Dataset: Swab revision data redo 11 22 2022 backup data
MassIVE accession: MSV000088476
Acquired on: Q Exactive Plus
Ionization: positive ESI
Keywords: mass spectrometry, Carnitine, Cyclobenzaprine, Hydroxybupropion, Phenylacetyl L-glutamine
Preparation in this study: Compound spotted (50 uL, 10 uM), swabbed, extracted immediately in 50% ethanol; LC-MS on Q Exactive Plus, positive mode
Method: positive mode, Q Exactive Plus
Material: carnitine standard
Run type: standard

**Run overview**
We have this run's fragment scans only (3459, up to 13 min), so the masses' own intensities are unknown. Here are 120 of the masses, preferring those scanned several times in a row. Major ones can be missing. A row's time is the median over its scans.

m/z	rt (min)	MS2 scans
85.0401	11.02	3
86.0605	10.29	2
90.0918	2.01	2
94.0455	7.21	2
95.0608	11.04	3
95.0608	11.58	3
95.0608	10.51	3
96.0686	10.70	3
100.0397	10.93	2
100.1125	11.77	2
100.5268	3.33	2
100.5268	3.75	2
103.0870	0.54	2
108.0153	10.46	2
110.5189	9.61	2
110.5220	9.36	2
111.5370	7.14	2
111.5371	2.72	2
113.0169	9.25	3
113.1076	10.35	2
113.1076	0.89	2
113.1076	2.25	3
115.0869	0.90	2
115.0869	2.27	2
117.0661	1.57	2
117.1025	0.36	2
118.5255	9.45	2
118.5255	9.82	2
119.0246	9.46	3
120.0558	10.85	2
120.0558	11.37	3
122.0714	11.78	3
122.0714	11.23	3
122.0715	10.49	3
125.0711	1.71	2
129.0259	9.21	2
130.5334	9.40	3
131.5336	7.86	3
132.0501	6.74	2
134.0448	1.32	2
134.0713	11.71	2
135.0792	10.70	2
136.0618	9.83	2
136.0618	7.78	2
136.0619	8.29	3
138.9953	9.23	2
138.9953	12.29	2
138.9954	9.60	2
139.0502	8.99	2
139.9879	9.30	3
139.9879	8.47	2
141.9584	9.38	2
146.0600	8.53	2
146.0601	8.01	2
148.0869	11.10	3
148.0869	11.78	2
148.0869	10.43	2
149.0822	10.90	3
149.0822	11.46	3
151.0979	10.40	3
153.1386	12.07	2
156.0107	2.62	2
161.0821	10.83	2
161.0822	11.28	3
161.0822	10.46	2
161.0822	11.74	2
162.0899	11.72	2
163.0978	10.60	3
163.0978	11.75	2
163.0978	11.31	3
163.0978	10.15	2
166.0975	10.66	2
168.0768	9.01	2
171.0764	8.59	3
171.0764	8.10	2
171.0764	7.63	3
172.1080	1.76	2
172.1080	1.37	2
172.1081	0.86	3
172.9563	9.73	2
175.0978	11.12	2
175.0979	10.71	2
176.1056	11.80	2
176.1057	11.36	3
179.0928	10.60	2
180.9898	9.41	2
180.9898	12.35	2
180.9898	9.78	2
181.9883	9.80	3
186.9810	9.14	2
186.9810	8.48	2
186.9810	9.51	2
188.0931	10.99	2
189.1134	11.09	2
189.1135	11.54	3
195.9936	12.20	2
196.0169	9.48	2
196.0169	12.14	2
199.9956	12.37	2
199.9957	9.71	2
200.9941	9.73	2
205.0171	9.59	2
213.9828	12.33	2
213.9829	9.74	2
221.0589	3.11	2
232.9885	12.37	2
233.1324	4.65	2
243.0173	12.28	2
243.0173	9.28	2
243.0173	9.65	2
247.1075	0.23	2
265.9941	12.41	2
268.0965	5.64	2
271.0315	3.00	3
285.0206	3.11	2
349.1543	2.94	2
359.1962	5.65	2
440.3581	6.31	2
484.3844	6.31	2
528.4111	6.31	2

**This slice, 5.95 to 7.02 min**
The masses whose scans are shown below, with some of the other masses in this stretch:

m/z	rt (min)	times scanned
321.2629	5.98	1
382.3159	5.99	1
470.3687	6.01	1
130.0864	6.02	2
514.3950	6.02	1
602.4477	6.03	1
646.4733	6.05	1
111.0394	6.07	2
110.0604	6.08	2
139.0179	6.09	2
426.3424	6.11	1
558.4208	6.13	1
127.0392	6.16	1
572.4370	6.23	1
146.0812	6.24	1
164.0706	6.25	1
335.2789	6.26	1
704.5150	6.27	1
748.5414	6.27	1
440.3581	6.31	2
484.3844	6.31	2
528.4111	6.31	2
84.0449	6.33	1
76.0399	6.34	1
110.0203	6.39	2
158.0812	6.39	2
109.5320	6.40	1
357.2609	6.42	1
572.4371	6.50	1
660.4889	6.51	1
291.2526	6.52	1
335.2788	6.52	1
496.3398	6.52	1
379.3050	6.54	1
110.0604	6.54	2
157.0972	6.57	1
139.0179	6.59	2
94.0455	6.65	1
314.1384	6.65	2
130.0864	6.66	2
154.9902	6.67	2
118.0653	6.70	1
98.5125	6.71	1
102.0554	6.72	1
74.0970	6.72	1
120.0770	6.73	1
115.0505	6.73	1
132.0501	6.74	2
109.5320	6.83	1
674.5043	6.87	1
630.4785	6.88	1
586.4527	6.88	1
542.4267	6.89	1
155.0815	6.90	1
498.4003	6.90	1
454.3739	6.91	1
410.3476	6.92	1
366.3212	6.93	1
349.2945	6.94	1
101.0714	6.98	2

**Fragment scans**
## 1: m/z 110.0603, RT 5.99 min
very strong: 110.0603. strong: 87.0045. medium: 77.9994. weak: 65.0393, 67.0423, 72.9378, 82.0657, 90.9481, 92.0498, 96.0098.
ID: Best ion formula, uncertain: C6H8NO+.

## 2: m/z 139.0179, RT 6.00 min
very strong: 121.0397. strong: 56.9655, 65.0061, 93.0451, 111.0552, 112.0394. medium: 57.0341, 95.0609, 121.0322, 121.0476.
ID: Small ions: 57.0341 C3H5O+. Formula: undetermined. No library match.

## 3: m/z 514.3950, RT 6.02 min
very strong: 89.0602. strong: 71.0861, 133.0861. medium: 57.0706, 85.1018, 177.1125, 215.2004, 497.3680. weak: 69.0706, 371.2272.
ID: C25H56NO9+; most likely C25H52O9 as [M+NH4]+. No structure assigned. Confidence 0.94.
Assigned peaks:
- 57.0706 C4H9+
- 69.0706 C5H9+
- 71.0861 C5H11+
- 85.1018 C6H13+
- 89.0602 C4H9O2+
- 133.0861 C6H13O3+
- 177.1125 C8H17O4+
- 215.2004 C13H27O2+
- 371.2272 C16H35O9+
- 497.3680 C25H53O9+
Possible structures for C25H52O9 [M+NH4]+ (probability):
- CCCCCCCCCOCCOCCOCCOCCOCCOCCOCCOCCO 0.46
- CC(C)CCCCCCOCCOCCOCCOCCOCCOCCOCCOCCO (in silico) 0.03
- other 0.51

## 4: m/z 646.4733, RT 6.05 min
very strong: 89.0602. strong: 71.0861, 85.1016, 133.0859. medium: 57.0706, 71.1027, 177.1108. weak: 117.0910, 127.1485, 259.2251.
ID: C31H68NO12+; most likely C31H64O12 as [M+NH4]+. No structure assigned. Confidence 0.97. Class: Organooxygen compounds.
Assigned peaks:
- 57.0706 C4H9+
- 71.0861 C5H11+
- 85.1016 C6H13+
- 89.0602 C4H9O2+
- 117.0910 C6H13O2+
- 127.1485 C9H19+
- 133.0859 C6H13O3+
Possible structures for C31H64O12 [M+NH4]+ (probability):
- CCCCCCCCCOCCOCCOCCOCCOCCOCCOCCOCCOCCOCCOCCO 0.45
- other 0.55

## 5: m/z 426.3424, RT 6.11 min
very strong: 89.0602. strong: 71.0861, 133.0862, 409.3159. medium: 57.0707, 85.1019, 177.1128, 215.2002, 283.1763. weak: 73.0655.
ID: Tentatively CCCCCCCCCOCCOCCOCCOCCOCCOCCO (C21H44O7, [M+NH4]+). Confidence 0.63. Class: Organooxygen compounds.
Assigned peaks:
- 57.0707 C4H9+
- 71.0861 C5H11+
- 73.0655 C4H9O+
- 85.1019 C6H13+
- 89.0602 C4H9O2+
- 133.0862 C6H13O3+
- 177.1128 C8H17O4+
- 215.2002 C13H27O2+
- 283.1763 C12H27O7+
- 409.3159 C21H45O7+
Possible structures for C21H44O7 [M+NH4]+ (probability):
- CCCCCCCCCOCCOCCOCCOCCOCCOCCO 0.63
- other 0.37

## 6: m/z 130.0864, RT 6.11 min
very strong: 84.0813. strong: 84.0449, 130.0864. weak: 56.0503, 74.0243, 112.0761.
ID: Tentatively Pipecolic acid, O=C(O)C1CCCCN1 (C6H11NO2, [M+H]+). Confidence 0.70.
Assigned peaks:
- 74.0243 C2H4NO2+
- 84.0449 C4H6NO+
- 84.0813 C5H10N+
- 130.0864 C6H12NO2+ (precursor)
Possible structures for C6H11NO2 [M+H]+ (probability):
- Pipecolic acid, O=C(O)C1CCCCN1 0.70
- other 0.30

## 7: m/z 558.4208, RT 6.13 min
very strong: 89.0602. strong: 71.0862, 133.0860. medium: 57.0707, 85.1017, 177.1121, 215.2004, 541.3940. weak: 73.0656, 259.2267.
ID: Tentatively CCCCCCCCCOCCOCCOCCOCCOCCOCCOCCOCCOCCO (C27H56O10, [M+NH4]+). Confidence 0.53. Class: Organooxygen compounds.
Assigned peaks:
- 57.0707 C4H9+
- 71.0862 C5H11+
- 73.0656 C4H9O+
- 85.1017 C6H13+
- 89.0602 C4H9O2+
- 133.0860 C6H13O3+
- 177.1121 C8H17O4+
- 215.2004 C13H27O2+
- 259.2267 C15H31O3+
- 541.3940 C27H57O10+
Possible structures for C27H56O10 [M+NH4]+ (probability):
- CCCCCCCCCOCCOCCOCCOCCOCCOCCOCCOCCOCCO 0.53
- other 0.47

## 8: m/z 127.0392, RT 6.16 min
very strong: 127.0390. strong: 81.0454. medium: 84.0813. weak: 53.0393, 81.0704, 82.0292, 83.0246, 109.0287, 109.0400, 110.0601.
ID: Mass differences fit H2O to 109.0287. Small ions: 83.0246 C3H3N2O+, 82.0292 C4H4NO+, 81.0454 C4H5N2+, 53.0393 C4H5+. Formula: undetermined. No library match.

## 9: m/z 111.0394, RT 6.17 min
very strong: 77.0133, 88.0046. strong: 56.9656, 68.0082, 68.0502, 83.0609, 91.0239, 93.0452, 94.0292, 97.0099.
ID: Formula: undetermined. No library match.

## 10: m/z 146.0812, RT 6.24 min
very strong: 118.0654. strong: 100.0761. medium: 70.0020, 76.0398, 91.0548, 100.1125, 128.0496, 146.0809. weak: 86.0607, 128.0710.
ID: C6H12NO3+; most likely C6H11NO3 as [M+H]+. No structure assigned.

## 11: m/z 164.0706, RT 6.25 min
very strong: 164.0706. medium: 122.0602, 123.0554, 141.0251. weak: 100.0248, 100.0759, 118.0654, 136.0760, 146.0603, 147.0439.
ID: C9H10NO2+; most likely C9H9NO2 as [M+H]+. No structure assigned.

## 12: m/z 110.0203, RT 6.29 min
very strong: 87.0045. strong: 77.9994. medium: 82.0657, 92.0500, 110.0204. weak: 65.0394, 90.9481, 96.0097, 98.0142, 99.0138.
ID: Small ions: 65.0394 C5H5+. Formula: undetermined. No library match.

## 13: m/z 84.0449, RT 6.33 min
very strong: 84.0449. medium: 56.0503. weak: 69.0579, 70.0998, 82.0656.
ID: Ion formula C4H6NO+; adduct and structure open. May be an in-source fragment. Confidence 0.98.
Assigned peaks:
- 56.0503 C3H6N+
- 84.0449 C4H6NO+ (precursor)

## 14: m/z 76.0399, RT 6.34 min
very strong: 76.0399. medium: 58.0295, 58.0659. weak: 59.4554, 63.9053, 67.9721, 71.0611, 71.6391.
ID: C2H6NO2+; most likely C2H5NO2 as [M+H]+. No structure assigned. Confidence 0.99. Class: Carboxylic acids and derivatives.
Assigned peaks:
- 58.0295 C2H4NO+
- 76.0399 C2H6NO2+ (precursor)
Possible structures for C2H5NO2 [M+H]+ (probability):
- Glycine, NCC(=O)O 0.45
- other 0.55

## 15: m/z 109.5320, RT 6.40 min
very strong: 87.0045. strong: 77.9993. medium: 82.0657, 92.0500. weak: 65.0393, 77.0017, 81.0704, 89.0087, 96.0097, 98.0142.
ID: Formula: undetermined. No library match.

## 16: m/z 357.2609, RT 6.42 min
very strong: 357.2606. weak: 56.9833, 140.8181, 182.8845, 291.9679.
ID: Ion formula C18H38NaO5+; adduct and structure open. Another ion of the same compound would help confirm this.

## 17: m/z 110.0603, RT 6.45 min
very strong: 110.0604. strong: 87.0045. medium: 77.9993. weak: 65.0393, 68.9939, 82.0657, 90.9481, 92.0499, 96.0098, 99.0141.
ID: Best ion formula, uncertain: C6H8NO+.

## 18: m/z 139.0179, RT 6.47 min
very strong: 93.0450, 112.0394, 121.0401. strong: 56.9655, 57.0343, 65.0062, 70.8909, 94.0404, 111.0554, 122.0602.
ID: Small ions: 57.0343 C3H5O+. Formula: undetermined. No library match.

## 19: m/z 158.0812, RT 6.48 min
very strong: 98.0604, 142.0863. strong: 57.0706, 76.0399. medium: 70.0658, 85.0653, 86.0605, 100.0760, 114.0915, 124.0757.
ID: Ion formula C7H12NO3+; adduct and structure open. Confidence 1.00.
Assigned peaks:
- 57.0706 C4H9+
- 70.0658 C4H8N+
- 76.0399 C2H6NO2+
- 85.0653 C5H9O+
- 86.0605 C4H8NO+
- 98.0604 C5H8NO+
- 100.0760 C5H10NO+
- 114.0915 C6H12NO+

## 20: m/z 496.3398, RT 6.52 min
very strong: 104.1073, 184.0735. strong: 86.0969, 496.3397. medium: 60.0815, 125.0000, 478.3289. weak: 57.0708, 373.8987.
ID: Fragments are those of a lysophosphatidylcholine. Mass fits LPC 16:0, C24H50NO7P, as [M+H]+.
Assigned peaks:
- 57.0708 C4H9+
- 60.0815 C3H10N+
- 86.0969 C5H12N+
- 104.1073 C5H14NO+
- 125.0000 C2H6O4P+
- 184.0735 C5H15NO4P+
- 478.3289 C24H49NO6P+
- 496.3397 C24H51NO7P+ (precursor)

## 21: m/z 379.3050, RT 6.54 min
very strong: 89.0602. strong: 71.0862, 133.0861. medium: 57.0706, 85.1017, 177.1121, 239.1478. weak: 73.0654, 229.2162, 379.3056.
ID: Tentatively 2-[2-[2-[2-(2-decoxyethoxy)ethoxy]ethoxy]ethoxy]ethanol, CCCCCCCCCCOCCOCCOCCOCCOCCO or a related isomer (C20H42O6, [M+H]+). Confidence 0.62. Class: Organooxygen compounds.
Assigned peaks:
- 57.0706 C4H9+
- 71.0862 C5H11+
- 73.0654 C4H9O+
- 85.1017 C6H13+
- 89.0602 C4H9O2+
- 133.0861 C6H13O3+
- 177.1121 C8H17O4+
- 229.2162 C14H29O2+
- 239.1478 C10H23O6+
- 379.3056 C20H43O6+ (precursor)

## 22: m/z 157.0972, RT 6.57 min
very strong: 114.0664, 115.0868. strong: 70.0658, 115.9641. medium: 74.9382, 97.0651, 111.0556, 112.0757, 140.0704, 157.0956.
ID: C7H13N2O2+; most likely C7H12N2O2 as [M+H]+. No structure assigned. Confidence 0.82.
Assigned peaks:
- 70.0658 C4H8N+
- 97.0651 C6H9O+
- 111.0556 C5H7N2O+
- 112.0757 C6H10NO+
- 115.0868 C5H11N2O+
- 140.0704 C7H10NO2+
- 157.0956 C7H13N2O2+ (precursor)

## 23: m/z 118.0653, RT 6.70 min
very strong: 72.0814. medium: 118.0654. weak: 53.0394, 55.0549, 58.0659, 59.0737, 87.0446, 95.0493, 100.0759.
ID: Best ion formula, uncertain: C8H8N+. Some main peaks are unassigned, so the spectrum may be mixed.

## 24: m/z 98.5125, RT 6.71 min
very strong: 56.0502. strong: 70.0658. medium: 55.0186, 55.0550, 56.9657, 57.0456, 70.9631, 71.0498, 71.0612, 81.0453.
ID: Formula: undetermined. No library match.

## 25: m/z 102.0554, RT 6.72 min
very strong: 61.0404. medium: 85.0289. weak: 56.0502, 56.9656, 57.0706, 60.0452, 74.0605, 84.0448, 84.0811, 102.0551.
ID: Ion formula C4H8NO2+; adduct and structure open. Some main peaks are unassigned, so the spectrum may be mixed.

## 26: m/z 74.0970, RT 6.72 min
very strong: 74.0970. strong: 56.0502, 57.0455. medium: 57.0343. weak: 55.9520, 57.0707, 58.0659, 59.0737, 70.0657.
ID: Best ion formula, uncertain: C4H12N+.

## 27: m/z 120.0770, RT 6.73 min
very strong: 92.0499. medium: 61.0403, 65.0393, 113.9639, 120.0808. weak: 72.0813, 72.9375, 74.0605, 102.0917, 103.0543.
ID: Best ion formula, uncertain: C3H10N3O2+. Another ion of the same compound would help confirm this.

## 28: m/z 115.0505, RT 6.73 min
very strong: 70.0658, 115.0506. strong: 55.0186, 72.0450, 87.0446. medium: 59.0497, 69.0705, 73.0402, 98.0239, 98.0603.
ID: C4H7N2O2+; most likely C4H6N2O2 as [M+H]+. No structure assigned.

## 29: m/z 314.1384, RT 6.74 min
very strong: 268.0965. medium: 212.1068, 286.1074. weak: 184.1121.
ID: [M+H]+ of C18H19NO4: Coumarin 314, CCOC(=O)c1cc2cc3c4c(c2oc1=O)CCCN4CCC3. Confidence 0.90. Class: Coumarins and derivatives.
Assigned peaks:
- 184.1121 C13H14N+
- 212.1068 C14H14NO+
- 268.0965 C16H14NO3+
- 286.1074 C16H16NO4+
Possible structures for C18H19NO4 [M+H]+ (probability):
- Coumarin 314, CCOC(=O)c1cc2cc3c4c(c2oc1=O)CCCN4CCC3 0.90
- other 0.10

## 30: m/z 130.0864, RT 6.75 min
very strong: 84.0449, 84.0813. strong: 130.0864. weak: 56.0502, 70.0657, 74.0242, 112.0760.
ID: Tentatively Pipecolic acid, O=C(O)C1CCCCN1 (C6H11NO2, [M+H]+). Confidence 0.70. Class: Carboxylic acids and derivatives.
Assigned peaks:
- 84.0449 C4H6NO+
- 84.0813 C5H10N+
- 130.0864 C6H12NO2+ (precursor)
Possible structures for C6H11NO2 [M+H]+ (probability):
- Pipecolic acid, O=C(O)C1CCCCN1 0.70
- other 0.30

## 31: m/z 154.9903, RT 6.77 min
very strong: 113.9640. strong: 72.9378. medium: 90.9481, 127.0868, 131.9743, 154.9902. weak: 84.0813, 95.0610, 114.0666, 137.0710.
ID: Reads as inorganic or metal-containing ion. Confidence 0.80.

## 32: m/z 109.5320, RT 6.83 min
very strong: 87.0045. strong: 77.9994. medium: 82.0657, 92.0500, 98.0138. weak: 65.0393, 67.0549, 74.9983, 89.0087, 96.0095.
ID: Formula: undetermined. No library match.

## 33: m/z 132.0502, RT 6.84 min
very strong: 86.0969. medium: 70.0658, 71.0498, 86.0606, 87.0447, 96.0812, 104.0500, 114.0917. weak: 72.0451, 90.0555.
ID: Small ions: 86.0606 C4H8NO+, 72.0451 C3H6NO+, 71.0498 C4H7O+, 70.0658 C4H8N+. Formula: undetermined. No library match.

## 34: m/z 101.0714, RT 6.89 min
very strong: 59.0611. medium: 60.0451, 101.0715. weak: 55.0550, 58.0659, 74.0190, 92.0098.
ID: C4H9N2O+; most likely C4H8N2O as [M+H]+. No structure assigned. Confidence 0.81. Class: Carboxylic acids and derivatives.
Assigned peaks:
- 58.0659 C3H8N+
- 59.0611 C2H7N2+
- 60.0451 C2H6NO+
- 101.0715 C4H9N2O+ (precursor)
Possible structures for C4H8N2O [M+H]+ (probability):
- N-(1-aminoethylidene)acetamide, CC(=O)N=C(C)N 0.10
- N-(methyliminomethyl)acetamide, CN=CNC(C)=O 0.05
- other 0.85

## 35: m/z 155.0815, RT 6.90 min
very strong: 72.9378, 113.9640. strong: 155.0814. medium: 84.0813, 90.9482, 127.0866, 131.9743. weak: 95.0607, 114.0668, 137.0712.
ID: Ion formula C7H11N2O2+; adduct and structure open. Some main peaks are unassigned, so the spectrum may be mixed.

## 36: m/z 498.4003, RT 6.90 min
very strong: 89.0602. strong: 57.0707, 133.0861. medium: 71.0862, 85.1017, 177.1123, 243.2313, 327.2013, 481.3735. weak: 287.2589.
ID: C25H56NO8+; most likely C25H52O8 as [M+NH4]+. No structure assigned. Confidence 0.98. Class: Organooxygen compounds.
Assigned peaks:
- 57.0707 C4H9+
- 71.0862 C5H11+
- 85.1017 C6H13+
- 89.0602 C4H9O2+
- 133.0861 C6H13O3+
- 177.1123 C8H17O4+
- 243.2313 C15H31O2+
- 327.2013 C14H31O8+
- 481.3735 C25H53O8+
Possible structures for C25H52O8 [M+NH4]+ (probability):
- CCCCCCCCCCCOCCOCCOCCOCCOCCOCCOCCO 0.47
- other 0.53

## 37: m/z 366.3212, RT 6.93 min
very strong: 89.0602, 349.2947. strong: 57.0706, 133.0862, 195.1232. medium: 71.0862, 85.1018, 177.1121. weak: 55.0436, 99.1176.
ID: C19H44NO5+; most likely C19H40O5 as [M+NH4]+. No structure assigned. Confidence 0.99.
Assigned peaks:
- 57.0706 C4H9+
- 71.0862 C5H11+
- 85.1018 C6H13+
- 99.1176 C7H15+
- 195.1232 C8H19O5+
- 349.2947 C19H41O5+
Possible structures for C19H40O5 [M+NH4]+ (probability):
- 2-[2-[2-(2-undecoxyethoxy)ethoxy]ethoxy]ethanol, CCCCCCCCCCCOCCOCCOCCOCCO 0.50
- 2-[2-[2-[2-(9-methyldecoxy)ethoxy]ethoxy]ethoxy]ethanol, CC(C)CCCCCCCCOCCOCCOCCOCCO 0.04
- other 0.46

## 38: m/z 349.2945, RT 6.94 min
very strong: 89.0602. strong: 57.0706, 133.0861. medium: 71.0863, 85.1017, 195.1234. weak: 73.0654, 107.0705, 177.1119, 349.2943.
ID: Comes out with scan 37, and together they fit one molecule, C19H40O5, as [M+NH4]+ there and [M+H]+ here. Likely 2-[2-[2-(2-undecoxyethoxy)ethoxy]ethoxy]ethanol, CCCCCCCCCCCOCCOCCOCCOCCO or a close isomer (C19H40O5, [M+H]+). Confidence 0.72. Class: Organooxygen compounds.
Assigned peaks:
- 57.0706 C4H9+
- 71.0863 C5H11+
- 85.1017 C6H13+
- 107.0705 C4H11O3+
- 195.1234 C8H19O5+
- 349.2943 C19H41O5+ (precursor)

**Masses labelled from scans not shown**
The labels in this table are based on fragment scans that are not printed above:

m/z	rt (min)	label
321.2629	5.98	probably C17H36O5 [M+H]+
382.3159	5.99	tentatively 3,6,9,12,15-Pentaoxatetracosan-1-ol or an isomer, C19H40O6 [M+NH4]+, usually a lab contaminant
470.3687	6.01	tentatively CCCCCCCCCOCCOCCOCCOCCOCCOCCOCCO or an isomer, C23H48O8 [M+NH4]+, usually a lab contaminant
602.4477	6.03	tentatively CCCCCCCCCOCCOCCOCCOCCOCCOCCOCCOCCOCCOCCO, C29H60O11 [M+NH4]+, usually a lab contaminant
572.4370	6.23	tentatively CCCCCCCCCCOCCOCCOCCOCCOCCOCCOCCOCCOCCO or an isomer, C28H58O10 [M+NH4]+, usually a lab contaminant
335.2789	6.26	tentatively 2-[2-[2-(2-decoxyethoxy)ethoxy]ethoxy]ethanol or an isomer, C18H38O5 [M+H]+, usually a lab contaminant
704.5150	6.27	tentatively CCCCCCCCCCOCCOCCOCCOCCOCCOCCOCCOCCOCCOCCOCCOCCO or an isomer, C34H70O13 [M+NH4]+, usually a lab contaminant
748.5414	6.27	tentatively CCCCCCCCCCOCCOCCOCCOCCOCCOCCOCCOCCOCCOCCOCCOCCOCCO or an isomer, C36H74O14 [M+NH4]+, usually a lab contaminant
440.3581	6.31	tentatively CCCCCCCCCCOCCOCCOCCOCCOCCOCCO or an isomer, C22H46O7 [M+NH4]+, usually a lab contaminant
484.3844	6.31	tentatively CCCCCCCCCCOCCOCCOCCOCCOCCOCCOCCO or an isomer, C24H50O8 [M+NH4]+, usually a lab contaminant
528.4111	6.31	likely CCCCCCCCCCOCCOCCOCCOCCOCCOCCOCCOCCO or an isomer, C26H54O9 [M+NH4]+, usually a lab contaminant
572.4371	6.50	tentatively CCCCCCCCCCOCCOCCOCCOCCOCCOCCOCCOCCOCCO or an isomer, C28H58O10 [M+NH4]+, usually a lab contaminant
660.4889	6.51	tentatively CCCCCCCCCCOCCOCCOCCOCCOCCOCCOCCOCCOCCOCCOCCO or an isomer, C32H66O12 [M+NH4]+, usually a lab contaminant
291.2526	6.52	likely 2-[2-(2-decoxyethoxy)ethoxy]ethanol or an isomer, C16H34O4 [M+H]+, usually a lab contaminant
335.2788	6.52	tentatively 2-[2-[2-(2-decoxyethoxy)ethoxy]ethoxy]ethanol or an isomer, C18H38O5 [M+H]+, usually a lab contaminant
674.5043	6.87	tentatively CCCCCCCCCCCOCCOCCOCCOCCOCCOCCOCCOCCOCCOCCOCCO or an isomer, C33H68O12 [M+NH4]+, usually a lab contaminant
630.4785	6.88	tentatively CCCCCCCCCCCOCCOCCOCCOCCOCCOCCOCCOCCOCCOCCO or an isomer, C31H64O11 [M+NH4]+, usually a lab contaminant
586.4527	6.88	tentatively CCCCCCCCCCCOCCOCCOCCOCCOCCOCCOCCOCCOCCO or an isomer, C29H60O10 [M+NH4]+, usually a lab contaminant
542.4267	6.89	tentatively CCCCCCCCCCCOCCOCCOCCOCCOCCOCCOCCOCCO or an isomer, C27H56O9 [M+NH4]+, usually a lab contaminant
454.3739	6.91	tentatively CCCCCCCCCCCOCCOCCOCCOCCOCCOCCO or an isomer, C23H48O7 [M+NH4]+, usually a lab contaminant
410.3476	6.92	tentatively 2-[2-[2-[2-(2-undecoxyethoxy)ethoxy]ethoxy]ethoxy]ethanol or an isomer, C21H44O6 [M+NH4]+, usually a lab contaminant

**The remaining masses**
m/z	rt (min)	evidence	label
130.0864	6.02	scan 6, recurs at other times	tentatively Pipecolic acid, C6H11NO2 [M+H]+ (perhaps background, or a peak's tail)
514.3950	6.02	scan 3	probably C25H52O9 [M+NH4]+, in a PEG-type series, so probably a contaminant
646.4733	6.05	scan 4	probably C31H64O12 [M+NH4]+, in a PEG-type series, so probably a contaminant
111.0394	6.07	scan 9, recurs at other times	unknown (perhaps background, or a peak's tail)
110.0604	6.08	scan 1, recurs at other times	tentatively C6H8NO+ (perhaps background, or a peak's tail)
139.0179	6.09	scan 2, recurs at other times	unknown (perhaps background, or a peak's tail)
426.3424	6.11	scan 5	tentatively CCCCCCCCCOCCOCCOCCOCCOCCOCCO, C21H44O7 [M+NH4]+, usually a lab contaminant
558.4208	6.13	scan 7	tentatively CCCCCCCCCOCCOCCOCCOCCOCCOCCOCCOCCOCCO, C27H56O10 [M+NH4]+, usually a lab contaminant
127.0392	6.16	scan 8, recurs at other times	unknown (perhaps background, or a peak's tail)
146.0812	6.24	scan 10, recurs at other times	probably C6H11NO3 [M+H]+ (perhaps background, or a peak's tail)
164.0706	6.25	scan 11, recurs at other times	probably C9H9NO2 [M+H]+ (perhaps background, or a peak's tail)
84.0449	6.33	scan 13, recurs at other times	probably C4H6NO+ (perhaps background, or a peak's tail)
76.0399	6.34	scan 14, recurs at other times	probably C2H5NO2 [M+H]+ (perhaps background, or a peak's tail)
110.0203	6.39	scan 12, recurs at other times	unknown (perhaps background, or a peak's tail)
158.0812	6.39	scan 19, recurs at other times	C7H12NO3+ (perhaps background, or a peak's tail)
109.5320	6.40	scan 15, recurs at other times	unknown (perhaps background, or a peak's tail)
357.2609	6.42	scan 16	probably C18H38NaO5+
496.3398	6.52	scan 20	LPC 16:0, C24H50NO7P [M+H]+
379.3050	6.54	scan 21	tentatively 2-[2-[2-[2-(2-decoxyethoxy)ethoxy]ethoxy]ethoxy]ethanol or an isomer, C20H42O6 [M+H]+, usually a lab contaminant
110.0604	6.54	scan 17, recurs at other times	tentatively C6H8NO+ (perhaps background, or a peak's tail)
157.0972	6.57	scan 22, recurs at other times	probably C7H12N2O2 [M+H]+ (perhaps background, or a peak's tail)
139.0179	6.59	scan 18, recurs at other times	unknown (perhaps background, or a peak's tail)
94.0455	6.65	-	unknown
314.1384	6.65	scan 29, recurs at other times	Coumarin 314, C18H19NO4 [M+H]+, usually a lab contaminant (perhaps background, or a peak's tail)
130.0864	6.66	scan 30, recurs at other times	tentatively Pipecolic acid, C6H11NO2 [M+H]+ (perhaps background, or a peak's tail)
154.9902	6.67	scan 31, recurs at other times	probably an inorganic or metal-containing ion (perhaps background, or a peak's tail)
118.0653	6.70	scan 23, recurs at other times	tentatively C8H8N+ (the spectrum may be mixed) (perhaps background, or a peak's tail)
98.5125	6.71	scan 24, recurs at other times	unknown (perhaps background, or a peak's tail)
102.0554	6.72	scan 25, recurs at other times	probably C4H8NO2+ (the spectrum may be mixed) (perhaps background, or a peak's tail)
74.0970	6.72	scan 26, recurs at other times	tentatively C4H12N+ (perhaps background, or a peak's tail)
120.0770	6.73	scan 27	tentatively C3H10N3O2+
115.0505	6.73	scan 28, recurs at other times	probably C4H6N2O2 [M+H]+ (perhaps background, or a peak's tail)
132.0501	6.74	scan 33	unknown
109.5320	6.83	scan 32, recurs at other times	unknown (perhaps background, or a peak's tail)
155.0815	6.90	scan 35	probably C7H11N2O2+ (the spectrum may be mixed)
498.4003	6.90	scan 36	probably C25H52O8 [M+NH4]+, in a PEG-type series, so probably a contaminant
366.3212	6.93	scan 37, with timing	probably [M+NH4]+ of the molecule that gives 349.2945 (C19H40O5), usually a lab contaminant
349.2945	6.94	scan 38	likely 2-[2-[2-(2-undecoxyethoxy)ethoxy]ethoxy]ethanol or an isomer, C19H40O5 [M+H]+, usually a lab contaminant
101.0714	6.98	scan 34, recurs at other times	probably C4H8N2O [M+H]+ (perhaps background, or a peak's tail)

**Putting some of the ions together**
- At 6.94 min, 2 masses probably come from one molecule, likely 2-[2-[2-(2-undecoxyethoxy)ethoxy]ethoxy]ethanol or an isomer (C19H40O5), usually a lab contaminant: 349.2945 [M+H]+ and 366.3212 [M+NH4]+.